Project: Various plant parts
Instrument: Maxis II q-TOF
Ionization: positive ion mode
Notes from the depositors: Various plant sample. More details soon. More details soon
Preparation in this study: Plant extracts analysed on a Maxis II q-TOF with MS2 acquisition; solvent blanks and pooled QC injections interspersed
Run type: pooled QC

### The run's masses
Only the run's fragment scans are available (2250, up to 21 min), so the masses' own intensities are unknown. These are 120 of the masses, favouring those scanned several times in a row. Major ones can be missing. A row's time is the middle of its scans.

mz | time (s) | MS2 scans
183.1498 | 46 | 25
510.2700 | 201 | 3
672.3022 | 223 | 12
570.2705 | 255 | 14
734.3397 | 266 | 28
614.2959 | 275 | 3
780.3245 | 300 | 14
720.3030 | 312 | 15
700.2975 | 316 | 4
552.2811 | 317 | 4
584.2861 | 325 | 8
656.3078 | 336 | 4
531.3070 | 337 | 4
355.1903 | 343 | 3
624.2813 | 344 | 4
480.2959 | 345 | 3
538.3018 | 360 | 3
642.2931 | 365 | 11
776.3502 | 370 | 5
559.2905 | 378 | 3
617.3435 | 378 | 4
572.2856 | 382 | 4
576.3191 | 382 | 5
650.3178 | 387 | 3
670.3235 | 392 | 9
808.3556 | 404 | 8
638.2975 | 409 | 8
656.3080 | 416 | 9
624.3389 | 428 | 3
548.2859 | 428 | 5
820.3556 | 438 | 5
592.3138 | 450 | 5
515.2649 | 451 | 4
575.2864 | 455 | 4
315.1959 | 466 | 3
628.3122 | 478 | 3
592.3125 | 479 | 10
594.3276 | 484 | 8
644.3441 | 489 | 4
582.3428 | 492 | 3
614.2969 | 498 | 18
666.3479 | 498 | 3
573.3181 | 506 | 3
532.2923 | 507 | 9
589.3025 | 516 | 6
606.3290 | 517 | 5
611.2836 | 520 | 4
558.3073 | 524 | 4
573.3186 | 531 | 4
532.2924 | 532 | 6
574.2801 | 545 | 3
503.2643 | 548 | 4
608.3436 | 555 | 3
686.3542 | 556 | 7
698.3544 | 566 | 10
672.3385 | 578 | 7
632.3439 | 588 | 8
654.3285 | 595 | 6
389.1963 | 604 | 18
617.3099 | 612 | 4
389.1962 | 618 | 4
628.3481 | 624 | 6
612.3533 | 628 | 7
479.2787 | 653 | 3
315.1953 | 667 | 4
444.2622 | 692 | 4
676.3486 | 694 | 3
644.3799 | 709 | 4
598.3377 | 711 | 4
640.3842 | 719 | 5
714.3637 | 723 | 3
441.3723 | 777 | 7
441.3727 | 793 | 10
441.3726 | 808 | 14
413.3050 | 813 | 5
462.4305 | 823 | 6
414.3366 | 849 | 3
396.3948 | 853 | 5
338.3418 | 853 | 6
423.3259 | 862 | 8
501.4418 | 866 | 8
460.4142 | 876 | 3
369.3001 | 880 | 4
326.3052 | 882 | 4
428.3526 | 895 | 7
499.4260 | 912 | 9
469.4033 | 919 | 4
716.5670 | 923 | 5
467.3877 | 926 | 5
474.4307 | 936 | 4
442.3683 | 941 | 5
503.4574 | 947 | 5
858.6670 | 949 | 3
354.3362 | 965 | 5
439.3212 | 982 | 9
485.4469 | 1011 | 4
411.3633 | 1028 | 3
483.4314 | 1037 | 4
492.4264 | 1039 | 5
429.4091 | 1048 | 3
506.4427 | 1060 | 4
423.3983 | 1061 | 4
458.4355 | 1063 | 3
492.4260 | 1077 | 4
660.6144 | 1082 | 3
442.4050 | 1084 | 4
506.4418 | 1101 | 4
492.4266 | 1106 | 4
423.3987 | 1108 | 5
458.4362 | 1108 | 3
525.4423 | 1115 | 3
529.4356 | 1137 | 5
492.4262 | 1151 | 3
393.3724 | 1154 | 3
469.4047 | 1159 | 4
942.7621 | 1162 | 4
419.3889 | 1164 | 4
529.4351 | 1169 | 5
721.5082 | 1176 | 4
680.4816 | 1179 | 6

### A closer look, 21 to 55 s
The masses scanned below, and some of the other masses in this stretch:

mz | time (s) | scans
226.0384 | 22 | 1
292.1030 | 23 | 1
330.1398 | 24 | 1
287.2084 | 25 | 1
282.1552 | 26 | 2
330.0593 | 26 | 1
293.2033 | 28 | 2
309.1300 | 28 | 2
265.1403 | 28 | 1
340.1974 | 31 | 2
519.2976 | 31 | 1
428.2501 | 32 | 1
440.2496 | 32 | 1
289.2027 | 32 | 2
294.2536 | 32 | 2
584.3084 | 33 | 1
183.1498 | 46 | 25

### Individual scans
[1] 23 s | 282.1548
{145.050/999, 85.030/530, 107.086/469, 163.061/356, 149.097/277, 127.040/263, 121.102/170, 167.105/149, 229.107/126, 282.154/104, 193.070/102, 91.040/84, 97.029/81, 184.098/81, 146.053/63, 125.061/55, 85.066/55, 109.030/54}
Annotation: Likely formula C11H20O7 ([M+NH4]+, ion C11H24NO7+).
Peak assignments: 282.154 C11H24NO7+ precursor | 229.107 C11H17O5+ (2 H2O + NH3 lost) | 193.070 C7H13O6+ (C4H11NO lost) | 184.098 C9H14NO3+ | 167.105 C10H15O2+ | 163.061 C6H11O5+ | 149.097 C10H13O+ | 145.050 C6H9O4+ | 127.040 C6H7O3+ | 125.061 C7H9O2+ | 121.102 C9H13+ | 109.030 C6H5O2+ | 107.086 C8H11+ | 97.029 C5H5O2+ | 91.040 C3H7O3+ | 85.066 C5H9O+ | 85.030 C4H5O2+

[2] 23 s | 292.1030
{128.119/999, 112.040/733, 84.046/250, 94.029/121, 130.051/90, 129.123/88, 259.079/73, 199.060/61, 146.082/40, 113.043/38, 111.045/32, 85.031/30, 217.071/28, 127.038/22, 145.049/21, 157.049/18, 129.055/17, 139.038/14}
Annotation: Likely formula C11H17NO8 ([M+H]+, ion C11H18NO8+). This scan alone may not settle the call.
Peak assignments: 199.060 C9H11O5+ (C2H7NO3 lost) | 146.082 C6H12NO3+ | 130.051 C5H8NO3+ | 112.040 C5H6NO2+ | 94.029 C5H4NO+ | 84.046 C4H6NO+

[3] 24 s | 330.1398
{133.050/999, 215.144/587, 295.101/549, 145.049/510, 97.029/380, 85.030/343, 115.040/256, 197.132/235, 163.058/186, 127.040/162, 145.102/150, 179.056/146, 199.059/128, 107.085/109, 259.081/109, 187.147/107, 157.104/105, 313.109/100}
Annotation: Likely formula C11H20O10 ([M+NH4]+, ion C11H24NO10+).
Peak assignments: 313.109 C11H21O10+ (NH3 lost) | 295.101 C11H19O9+ (H2O + NH3 lost) | 259.081 C11H15O7+ | 199.059 C9H11O5+ | 179.056 C6H11O6+ | 163.058 C6H11O5+ | 145.049 C6H9O4+ | 133.050 C5H9O4+ | 127.040 C6H7O3+ | 115.040 C5H7O3+ | 107.085 C8H11+ | 97.029 C5H5O2+

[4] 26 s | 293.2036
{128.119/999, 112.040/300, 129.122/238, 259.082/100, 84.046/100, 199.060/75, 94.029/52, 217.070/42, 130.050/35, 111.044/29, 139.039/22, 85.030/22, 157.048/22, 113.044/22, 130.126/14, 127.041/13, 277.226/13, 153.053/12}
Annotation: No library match. Formula: undetermined. By mass alone: 84.046 C4H6NO+.

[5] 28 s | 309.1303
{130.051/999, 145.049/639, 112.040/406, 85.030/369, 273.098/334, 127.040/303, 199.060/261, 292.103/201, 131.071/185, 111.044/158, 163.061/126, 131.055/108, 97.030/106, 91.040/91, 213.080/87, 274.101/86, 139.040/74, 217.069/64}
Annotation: Likely formula C11H17NO8 ([M+NH4]+, ion C11H21N2O8+).
Peak assignments: 292.103 C11H18NO8+ (NH3 lost) | 217.069 C9H13O6+ (C2H8N2O2 lost) | 199.060 C9H11O5+ | 163.061 C6H11O5+ | 145.049 C6H9O4+ | 139.040 C7H7O3+ | 131.071 C6H11O3+ | 130.051 C5H8NO3+ | 127.040 C6H7O3+ | 112.040 C5H6NO2+ | 111.044 C6H7O2+ | 97.030 C5H5O2+ | 91.040 C3H7O3+ | 85.030 C4H5O2+

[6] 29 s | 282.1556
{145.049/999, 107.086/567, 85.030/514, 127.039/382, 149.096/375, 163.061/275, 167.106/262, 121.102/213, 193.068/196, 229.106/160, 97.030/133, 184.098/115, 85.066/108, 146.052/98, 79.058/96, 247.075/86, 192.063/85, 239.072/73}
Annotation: Best ion formula, uncertain: C11H24NO7+.
Peak assignments: 229.106 C11H17O5+ (2 H2O + NH3 lost) | 193.068 C7H13O6+ (C4H11NO lost) | 184.098 C9H14NO3+ | 167.106 C10H15O2+ | 163.061 C6H11O5+ | 149.096 C10H13O+ | 145.049 C6H9O4+ | 127.039 C6H7O3+ | 121.102 C9H13+ | 107.086 C8H11+ | 97.030 C5H5O2+ | 85.066 C5H9O+ | 85.030 C4H5O2+

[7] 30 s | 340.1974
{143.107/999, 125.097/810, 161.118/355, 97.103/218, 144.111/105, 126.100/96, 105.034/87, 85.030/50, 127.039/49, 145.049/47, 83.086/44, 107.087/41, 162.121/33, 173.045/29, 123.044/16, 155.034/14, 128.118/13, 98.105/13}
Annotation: Level 3: related to the [M+NH4]+ ion of 2-(hydroxymethyl)-6-(3-hydroxy-6-methylheptoxy)oxane-3,4,5-triol, CC(C)CCC(O)CCOC1OC(CO)C(O)C(O)C1O, with +O -H2 (+13.9793 Da). That gives C14H26O8 ([M+NH4]+). The formula is firmer than the structure.
Peak assignments: 161.118 C8H17O3+ | 145.049 C6H9O4+ | 143.107 C8H15O2+ | 127.039 C6H7O3+ | 125.097 C8H13O+ | 83.086 C6H11+

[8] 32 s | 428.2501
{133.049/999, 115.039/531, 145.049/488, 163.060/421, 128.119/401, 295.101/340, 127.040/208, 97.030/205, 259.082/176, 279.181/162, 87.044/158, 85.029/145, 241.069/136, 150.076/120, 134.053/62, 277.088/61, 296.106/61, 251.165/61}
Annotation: Likely formula C18H34O10 ([M+NH4]+, ion C18H38NO10+). Likely class: Fatty Acyls.
Peak assignments: 279.181 C13H27O6+ | 251.165 C15H23O3+ | 163.060 C6H11O5+ | 150.076 C5H12NO4+ | 145.049 C6H9O4+ | 133.049 C5H9O4+ | 127.040 C6H7O3+ | 115.039 C5H7O3+ | 97.030 C5H5O2+ | 87.044 C4H7O2+ | 85.029 C4H5O2+

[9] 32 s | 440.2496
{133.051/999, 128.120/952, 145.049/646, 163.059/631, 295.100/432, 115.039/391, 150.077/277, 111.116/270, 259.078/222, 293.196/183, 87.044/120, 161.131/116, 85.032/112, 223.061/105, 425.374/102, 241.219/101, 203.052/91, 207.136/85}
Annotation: Ion formula C19H38NO10+; adduct and structure open. Likely class: Fatty Acyls.
Peak assignments: 295.100 C11H19O9+ | 293.196 C14H29O6+ | 223.061 C11H11O5+ | 207.136 C13H19O2+ | 203.052 C8H11O6+ | 163.059 C6H11O5+ | 161.131 C12H17+ | 150.077 C5H12NO4+ | 145.049 C6H9O4+ | 133.051 C5H9O4+ | 115.039 C5H7O3+ | 111.116 C8H15+ | 87.044 C4H7O2+

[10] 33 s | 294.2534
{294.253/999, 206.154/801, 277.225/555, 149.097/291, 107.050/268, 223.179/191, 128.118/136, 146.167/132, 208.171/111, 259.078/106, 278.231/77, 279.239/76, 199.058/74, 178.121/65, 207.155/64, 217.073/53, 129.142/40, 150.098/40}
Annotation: Likely formula C17H31N3O ([M+H]+, ion C17H32N3O+). Likely class: Carboximidic acids and derivatives.
Peak assignments: 294.253 C17H32N3O+ precursor | 277.225 C17H29N2O+ (NH3 lost) | 223.179 C13H23N2O+ (C4H9N lost) | 208.171 C13H22NO+ (C4H10N2 lost) | 206.154 C13H20NO+ (C4H12N2 lost) | 178.121 C11H16NO+ | 149.097 C10H13O+ | 128.118 C6H14N3+ | 107.050 C7H7O+

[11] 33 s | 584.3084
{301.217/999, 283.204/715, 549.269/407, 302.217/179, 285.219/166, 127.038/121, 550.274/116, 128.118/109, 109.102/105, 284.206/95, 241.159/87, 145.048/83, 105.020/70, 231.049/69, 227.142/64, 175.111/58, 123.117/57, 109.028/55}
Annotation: Likely formula C29H42O11 ([M+NH4]+, ion C29H46NO11+).
Peak assignments: 549.269 C29H41O10+ (H2O + NH3 lost) | 301.217 C20H29O2+ | 285.219 C20H29O+ | 283.204 C20H27O+ | 241.159 C17H21O+ | 231.049 C9H11O7+ | 227.142 C16H19O+ | 175.111 C12H15O+ | 145.048 C6H9O4+ | 127.038 C6H7O3+ | 123.117 C9H15+ | 109.102 C8H13+ | 109.028 C6H5O2+

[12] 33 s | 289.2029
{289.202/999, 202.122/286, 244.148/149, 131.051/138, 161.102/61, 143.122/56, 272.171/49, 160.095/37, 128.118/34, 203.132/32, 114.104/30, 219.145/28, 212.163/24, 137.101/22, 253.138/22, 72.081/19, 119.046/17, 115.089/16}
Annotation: Likely formula C16H24N4O ([M+H]+, ion C16H25N4O+). Likely class: Cinnamic acids and derivatives. This scan alone may not settle the call.
Ranked candidates for C16H24N4O [M+H]+: CCNC(=N)NCCCCNC(=O)C=Cc1ccccc1 (in silico): 0.13 | not listed: 0.87
Peak assignments: 289.202 C16H25N4O+ precursor | 202.122 C13H16NO+ (C3H9N3 lost) | 131.051 C9H7O+ | 128.118 C6H14N3+ | 72.081 C4H10N+

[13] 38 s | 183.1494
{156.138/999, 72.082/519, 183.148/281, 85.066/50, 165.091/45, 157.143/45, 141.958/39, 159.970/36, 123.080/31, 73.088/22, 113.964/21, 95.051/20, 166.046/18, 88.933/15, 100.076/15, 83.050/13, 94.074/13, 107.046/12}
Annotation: Likely formula C10H18N2O ([M+H]+, ion C10H19N2O+).
Peak assignments: 183.148 C10H19N2O+ precursor | 156.138 C9H18NO+ (HCN lost) | 85.066 C5H9O+ (C5H10N2 lost) | 72.082 C4H10N+

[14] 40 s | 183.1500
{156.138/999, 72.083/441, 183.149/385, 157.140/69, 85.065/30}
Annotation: Best ion formula, uncertain: C10H19N2O+.
Peak assignments: 183.149 C10H19N2O+ precursor | 156.138 C9H18NO+ (HCN lost)

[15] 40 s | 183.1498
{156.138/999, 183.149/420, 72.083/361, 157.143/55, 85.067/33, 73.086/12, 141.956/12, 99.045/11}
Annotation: Likely formula C10H18N2O ([M+H]+, ion C10H19N2O+). This scan alone may not settle the call.
Ranked candidates: N-(1-cyano-2-methylpropyl)-3-methylbutanamide, CC(C)CC(=O)NC(C#N)C(C)C as [M+H]+: 0.07 | Valrocemide, CCCC(CCC)C(=O)NCC(N)=O as [M+H-H2O]+: 0.04 | N-(1-cyano-2-methylpropyl)-2,2-dimethylpropanamide, CC(C)C(C#N)NC(=O)C(C)(C)C as [M+H]+: 0.03 | not listed: 0.86
Peak assignments: 183.149 C10H19N2O+ precursor | 156.138 C9H18NO+ (HCN lost)

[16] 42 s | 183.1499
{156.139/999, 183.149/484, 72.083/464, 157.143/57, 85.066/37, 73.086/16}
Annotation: Best ion formula, uncertain: C10H19N2O+.
Peak assignments: 183.149 C10H19N2O+ precursor | 156.139 C9H18NO+ (HCN lost)

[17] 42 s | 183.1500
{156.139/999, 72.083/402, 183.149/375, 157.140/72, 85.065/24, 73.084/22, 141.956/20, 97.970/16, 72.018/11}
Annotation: Likely formula C10H18N2O ([M+H]+, ion C10H19N2O+). This scan alone may not settle the call.
Ranked candidates: N-(1-cyano-2-methylpropyl)-3-methylbutanamide, CC(C)CC(=O)NC(C#N)C(C)C as [M+H]+: 0.07 | Valrocemide, CCCC(CCC)C(=O)NCC(N)=O as [M+H-H2O]+: 0.04 | N-(1-cyano-2-methylpropyl)-2,2-dimethylpropanamide, CC(C)C(C#N)NC(=O)C(C)(C)C as [M+H]+: 0.03 | not listed: 0.86
Peak assignments: 183.149 C10H19N2O+ precursor | 156.139 C9H18NO+ (HCN lost)

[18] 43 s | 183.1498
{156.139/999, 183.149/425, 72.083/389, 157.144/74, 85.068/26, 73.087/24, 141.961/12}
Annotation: Likely formula C10H18N2O ([M+H]+, ion C10H19N2O+). This scan alone may not settle the call.
Ranked candidates: N-(1-cyano-2-methylpropyl)-3-methylbutanamide, CC(C)CC(=O)NC(C#N)C(C)C as [M+H]+: 0.07 | Valrocemide, CCCC(CCC)C(=O)NCC(N)=O as [M+H-H2O]+: 0.04 | N-(1-cyano-2-methylpropyl)-2,2-dimethylpropanamide, CC(C)C(C#N)NC(=O)C(C)(C)C as [M+H]+: 0.03 | not listed: 0.86
Peak assignments: 183.149 C10H19N2O+ precursor | 156.139 C9H18NO+ (HCN lost)

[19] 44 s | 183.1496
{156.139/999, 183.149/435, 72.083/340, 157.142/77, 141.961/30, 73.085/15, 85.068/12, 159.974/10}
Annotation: Likely formula C10H18N2O ([M+H]+, ion C10H19N2O+). This scan alone may not settle the call.
Ranked candidates: N-(1-cyano-2-methylpropyl)-3-methylbutanamide, CC(C)CC(=O)NC(C#N)C(C)C as [M+H]+: 0.07 | Valrocemide, CCCC(CCC)C(=O)NCC(N)=O as [M+H-H2O]+: 0.04 | N-(1-cyano-2-methylpropyl)-2,2-dimethylpropanamide, CC(C)C(C#N)NC(=O)C(C)(C)C as [M+H]+: 0.03 | not listed: 0.86
Peak assignments: 183.149 C10H19N2O+ precursor | 156.139 C9H18NO+ (HCN lost)

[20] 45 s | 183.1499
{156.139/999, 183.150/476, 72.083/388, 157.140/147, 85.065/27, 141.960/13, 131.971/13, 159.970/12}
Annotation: Likely formula C10H18N2O ([M+H]+, ion C10H19N2O+). This scan alone may not settle the call.
Ranked candidates: N-(1-cyano-2-methylpropyl)-3-methylbutanamide, CC(C)CC(=O)NC(C#N)C(C)C as [M+H]+: 0.07 | Valrocemide, CCCC(CCC)C(=O)NCC(N)=O as [M+H-H2O]+: 0.04 | N-(1-cyano-2-methylpropyl)-2,2-dimethylpropanamide, CC(C)C(C#N)NC(=O)C(C)(C)C as [M+H]+: 0.03 | not listed: 0.86
Peak assignments: 183.150 C10H19N2O+ precursor | 156.139 C9H18NO+ (HCN lost)

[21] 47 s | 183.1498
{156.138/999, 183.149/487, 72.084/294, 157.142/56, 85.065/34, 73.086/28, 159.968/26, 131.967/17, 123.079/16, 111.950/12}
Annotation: Likely formula C10H18N2O ([M+H]+, ion C10H19N2O+). This scan alone may not settle the call.
Ranked candidates: N-(1-cyano-2-methylpropyl)-3-methylbutanamide, CC(C)CC(=O)NC(C#N)C(C)C as [M+H]+: 0.07 | Valrocemide, CCCC(CCC)C(=O)NCC(N)=O as [M+H-H2O]+: 0.04 | N-(1-cyano-2-methylpropyl)-2,2-dimethylpropanamide, CC(C)C(C#N)NC(=O)C(C)(C)C as [M+H]+: 0.03 | not listed: 0.86
Peak assignments: 183.149 C10H19N2O+ precursor | 156.138 C9H18NO+ (HCN lost)

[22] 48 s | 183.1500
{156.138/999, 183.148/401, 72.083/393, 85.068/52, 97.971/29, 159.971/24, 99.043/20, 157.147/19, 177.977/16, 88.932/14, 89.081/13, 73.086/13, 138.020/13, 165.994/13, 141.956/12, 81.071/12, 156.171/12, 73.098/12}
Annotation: Likely formula C10H18N2O ([M+H]+, ion C10H19N2O+). This scan alone may not settle the call.
Ranked candidates: N-(1-cyano-2-methylpropyl)-3-methylbutanamide, CC(C)CC(=O)NC(C#N)C(C)C as [M+H]+: 0.07 | Valrocemide, CCCC(CCC)C(=O)NCC(N)=O as [M+H-H2O]+: 0.04 | N-(1-cyano-2-methylpropyl)-2,2-dimethylpropanamide, CC(C)C(C#N)NC(=O)C(C)(C)C as [M+H]+: 0.03 | not listed: 0.86
Peak assignments: 183.148 C10H19N2O+ precursor | 156.138 C9H18NO+ (HCN lost)

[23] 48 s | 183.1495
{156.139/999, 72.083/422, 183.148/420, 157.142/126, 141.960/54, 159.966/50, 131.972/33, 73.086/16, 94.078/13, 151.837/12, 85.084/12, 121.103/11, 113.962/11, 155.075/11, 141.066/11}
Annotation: Likely formula C10H18N2O ([M+H]+, ion C10H19N2O+). This scan alone may not settle the call.
Ranked candidates: N-(1-cyano-2-methylpropyl)-3-methylbutanamide, CC(C)CC(=O)NC(C#N)C(C)C as [M+H]+: 0.07 | Valrocemide, CCCC(CCC)C(=O)NCC(N)=O as [M+H-H2O]+: 0.04 | N-(1-cyano-2-methylpropyl)-2,2-dimethylpropanamide, CC(C)C(C#N)NC(=O)C(C)(C)C as [M+H]+: 0.03 | not listed: 0.86
Peak assignments: 183.148 C10H19N2O+ precursor | 156.139 C9H18NO+ (HCN lost)

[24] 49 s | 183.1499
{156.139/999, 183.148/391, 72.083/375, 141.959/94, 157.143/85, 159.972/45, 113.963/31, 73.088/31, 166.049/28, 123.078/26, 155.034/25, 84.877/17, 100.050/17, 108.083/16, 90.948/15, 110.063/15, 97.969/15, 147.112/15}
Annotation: Likely formula C10H18N2O ([M+H]+, ion C10H19N2O+). This scan alone may not settle the call.
Ranked candidates: N-(1-cyano-2-methylpropyl)-3-methylbutanamide, CC(C)CC(=O)NC(C#N)C(C)C as [M+H]+: 0.07 | Valrocemide, CCCC(CCC)C(=O)NCC(N)=O as [M+H-H2O]+: 0.04 | N-(1-cyano-2-methylpropyl)-2,2-dimethylpropanamide, CC(C)C(C#N)NC(=O)C(C)(C)C as [M+H]+: 0.03 | not listed: 0.86
Peak assignments: 183.148 C10H19N2O+ precursor | 156.139 C9H18NO+ (HCN lost)

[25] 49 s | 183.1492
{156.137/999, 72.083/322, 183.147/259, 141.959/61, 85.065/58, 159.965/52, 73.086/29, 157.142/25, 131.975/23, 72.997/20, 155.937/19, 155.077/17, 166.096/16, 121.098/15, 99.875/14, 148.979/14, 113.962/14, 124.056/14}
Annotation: Likely formula C10H18N2O ([M+H]+, ion C10H19N2O+). This scan alone may not settle the call.
Ranked candidates: N-(1-cyano-2-methylpropyl)-3-methylbutanamide, CC(C)CC(=O)NC(C#N)C(C)C as [M+H]+: 0.07 | Valrocemide, CCCC(CCC)C(=O)NCC(N)=O as [M+H-H2O]+: 0.04 | N-(1-cyano-2-methylpropyl)-2,2-dimethylpropanamide, CC(C)C(C#N)NC(=O)C(C)(C)C as [M+H]+: 0.03 | not listed: 0.86
Peak assignments: 183.147 C10H19N2O+ precursor | 156.137 C9H18NO+ (HCN lost) | 85.065 C5H9O+ (C5H10N2 lost)

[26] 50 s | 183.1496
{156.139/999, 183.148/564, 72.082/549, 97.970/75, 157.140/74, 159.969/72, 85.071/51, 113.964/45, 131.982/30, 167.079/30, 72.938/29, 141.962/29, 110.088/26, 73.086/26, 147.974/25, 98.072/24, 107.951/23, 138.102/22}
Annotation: Likely formula C10H18N2O ([M+H]+, ion C10H19N2O+). This scan alone may not settle the call.
Ranked candidates: N-(1-cyano-2-methylpropyl)-3-methylbutanamide, CC(C)CC(=O)NC(C#N)C(C)C as [M+H]+: 0.07 | Valrocemide, CCCC(CCC)C(=O)NCC(N)=O as [M+H-H2O]+: 0.04 | N-(1-cyano-2-methylpropyl)-2,2-dimethylpropanamide, CC(C)C(C#N)NC(=O)C(C)(C)C as [M+H]+: 0.03 | not listed: 0.86
Peak assignments: 183.148 C10H19N2O+ precursor | 156.139 C9H18NO+ (HCN lost) | 72.082 C4H10N+

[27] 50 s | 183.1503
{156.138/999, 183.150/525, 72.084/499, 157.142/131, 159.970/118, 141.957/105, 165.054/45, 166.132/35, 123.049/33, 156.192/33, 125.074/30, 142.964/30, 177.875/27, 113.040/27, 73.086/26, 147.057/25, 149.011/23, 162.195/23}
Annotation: Likely formula C10H18N2O ([M+H]+, ion C10H19N2O+). This scan alone may not settle the call.
Ranked candidates: N-(1-cyano-2-methylpropyl)-3-methylbutanamide, CC(C)CC(=O)NC(C#N)C(C)C as [M+H]+: 0.07 | Valrocemide, CCCC(CCC)C(=O)NCC(N)=O as [M+H-H2O]+: 0.04 | N-(1-cyano-2-methylpropyl)-2,2-dimethylpropanamide, CC(C)C(C#N)NC(=O)C(C)(C)C as [M+H]+: 0.03 | not listed: 0.86
Peak assignments: 183.150 C10H19N2O+ precursor | 156.138 C9H18NO+ (HCN lost)

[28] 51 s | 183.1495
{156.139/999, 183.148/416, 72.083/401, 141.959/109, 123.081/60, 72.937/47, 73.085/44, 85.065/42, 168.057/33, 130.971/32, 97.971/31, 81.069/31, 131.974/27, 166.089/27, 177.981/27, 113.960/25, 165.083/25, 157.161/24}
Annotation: Likely formula C10H18N2O ([M+H]+, ion C10H19N2O+). This scan alone may not settle the call.
Ranked candidates: N-(1-cyano-2-methylpropyl)-3-methylbutanamide, CC(C)CC(=O)NC(C#N)C(C)C as [M+H]+: 0.07 | Valrocemide, CCCC(CCC)C(=O)NCC(N)=O as [M+H-H2O]+: 0.04 | N-(1-cyano-2-methylpropyl)-2,2-dimethylpropanamide, CC(C)C(C#N)NC(=O)C(C)(C)C as [M+H]+: 0.03 | not listed: 0.86
Peak assignments: 183.148 C10H19N2O+ precursor | 156.139 C9H18NO+ (HCN lost) | 123.081 C8H11O+ (C2H8N2 lost) | 85.065 C5H9O+ (C5H10N2 lost)

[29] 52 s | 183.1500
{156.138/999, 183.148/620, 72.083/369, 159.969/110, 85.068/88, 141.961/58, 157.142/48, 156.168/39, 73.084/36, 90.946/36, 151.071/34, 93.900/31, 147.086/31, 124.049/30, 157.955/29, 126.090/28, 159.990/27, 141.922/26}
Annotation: Likely formula C10H18N2O ([M+H]+, ion C10H19N2O+). This scan alone may not settle the call.
Ranked candidates: N-(1-cyano-2-methylpropyl)-3-methylbutanamide, CC(C)CC(=O)NC(C#N)C(C)C as [M+H]+: 0.07 | Valrocemide, CCCC(CCC)C(=O)NCC(N)=O as [M+H-H2O]+: 0.04 | N-(1-cyano-2-methylpropyl)-2,2-dimethylpropanamide, CC(C)C(C#N)NC(=O)C(C)(C)C as [M+H]+: 0.03 | not listed: 0.86
Peak assignments: 183.148 C10H19N2O+ precursor | 156.138 C9H18NO+ (HCN lost)

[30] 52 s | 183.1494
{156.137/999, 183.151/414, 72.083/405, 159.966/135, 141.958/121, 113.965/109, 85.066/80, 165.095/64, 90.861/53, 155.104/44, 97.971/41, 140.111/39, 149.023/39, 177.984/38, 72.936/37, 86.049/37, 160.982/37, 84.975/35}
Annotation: Likely formula C10H18N2O ([M+H]+, ion C10H19N2O+). This scan alone may not settle the call.
Ranked candidates: N-(1-cyano-2-methylpropyl)-3-methylbutanamide, CC(C)CC(=O)NC(C#N)C(C)C as [M+H]+: 0.07 | Valrocemide, CCCC(CCC)C(=O)NCC(N)=O as [M+H-H2O]+: 0.04 | N-(1-cyano-2-methylpropyl)-2,2-dimethylpropanamide, CC(C)C(C#N)NC(=O)C(C)(C)C as [M+H]+: 0.03 | not listed: 0.86
Peak assignments: 183.151 C10H19N2O+ precursor | 156.137 C9H18NO+ (HCN lost) | 85.066 C5H9O+ (C5H10N2 lost)

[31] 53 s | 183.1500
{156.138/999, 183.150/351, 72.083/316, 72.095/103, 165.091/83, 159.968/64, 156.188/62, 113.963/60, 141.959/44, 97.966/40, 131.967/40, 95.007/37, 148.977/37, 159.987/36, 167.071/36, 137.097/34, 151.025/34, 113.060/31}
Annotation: Likely formula C10H18N2O ([M+H]+, ion C10H19N2O+). This scan alone may not settle the call.
Ranked candidates: N-(1-cyano-2-methylpropyl)-3-methylbutanamide, CC(C)CC(=O)NC(C#N)C(C)C as [M+H]+: 0.07 | Valrocemide, CCCC(CCC)C(=O)NCC(N)=O as [M+H-H2O]+: 0.04 | N-(1-cyano-2-methylpropyl)-2,2-dimethylpropanamide, CC(C)C(C#N)NC(=O)C(C)(C)C as [M+H]+: 0.03 | not listed: 0.86
Peak assignments: 183.150 C10H19N2O+ precursor | 156.138 C9H18NO+ (HCN lost)

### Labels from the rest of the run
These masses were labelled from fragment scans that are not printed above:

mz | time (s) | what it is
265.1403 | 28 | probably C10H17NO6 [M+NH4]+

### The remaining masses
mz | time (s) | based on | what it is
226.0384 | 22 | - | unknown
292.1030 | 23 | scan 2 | probably C11H17NO8 [M+H]+
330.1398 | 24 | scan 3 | probably C11H20O10 [M+NH4]+
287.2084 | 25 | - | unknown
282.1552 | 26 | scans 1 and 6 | probably C11H20O7 [M+NH4]+
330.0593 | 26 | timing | probably [M+K]+ of the molecule that gives 292.1030 (C11H17NO8)
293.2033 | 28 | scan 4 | unknown
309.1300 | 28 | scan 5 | probably C11H17NO8 [M+NH4]+
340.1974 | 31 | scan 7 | probably C14H26O8 [M+NH4]+
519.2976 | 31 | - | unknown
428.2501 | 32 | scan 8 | probably C18H34O10 [M+NH4]+
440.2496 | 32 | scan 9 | C19H38NO10+
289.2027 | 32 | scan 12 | probably C16H24N4O [M+H]+
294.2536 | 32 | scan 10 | probably C17H31N3O [M+H]+
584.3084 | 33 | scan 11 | probably C29H42O11 [M+NH4]+
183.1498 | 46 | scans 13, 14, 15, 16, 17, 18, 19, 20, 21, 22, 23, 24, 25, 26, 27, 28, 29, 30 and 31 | probably C10H18N2O [M+H]+

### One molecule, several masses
- At 23 s, 2 masses probably come from one molecule, C11H17NO8: 292.1030 [M+H]+ and 330.0593 [M+K]+.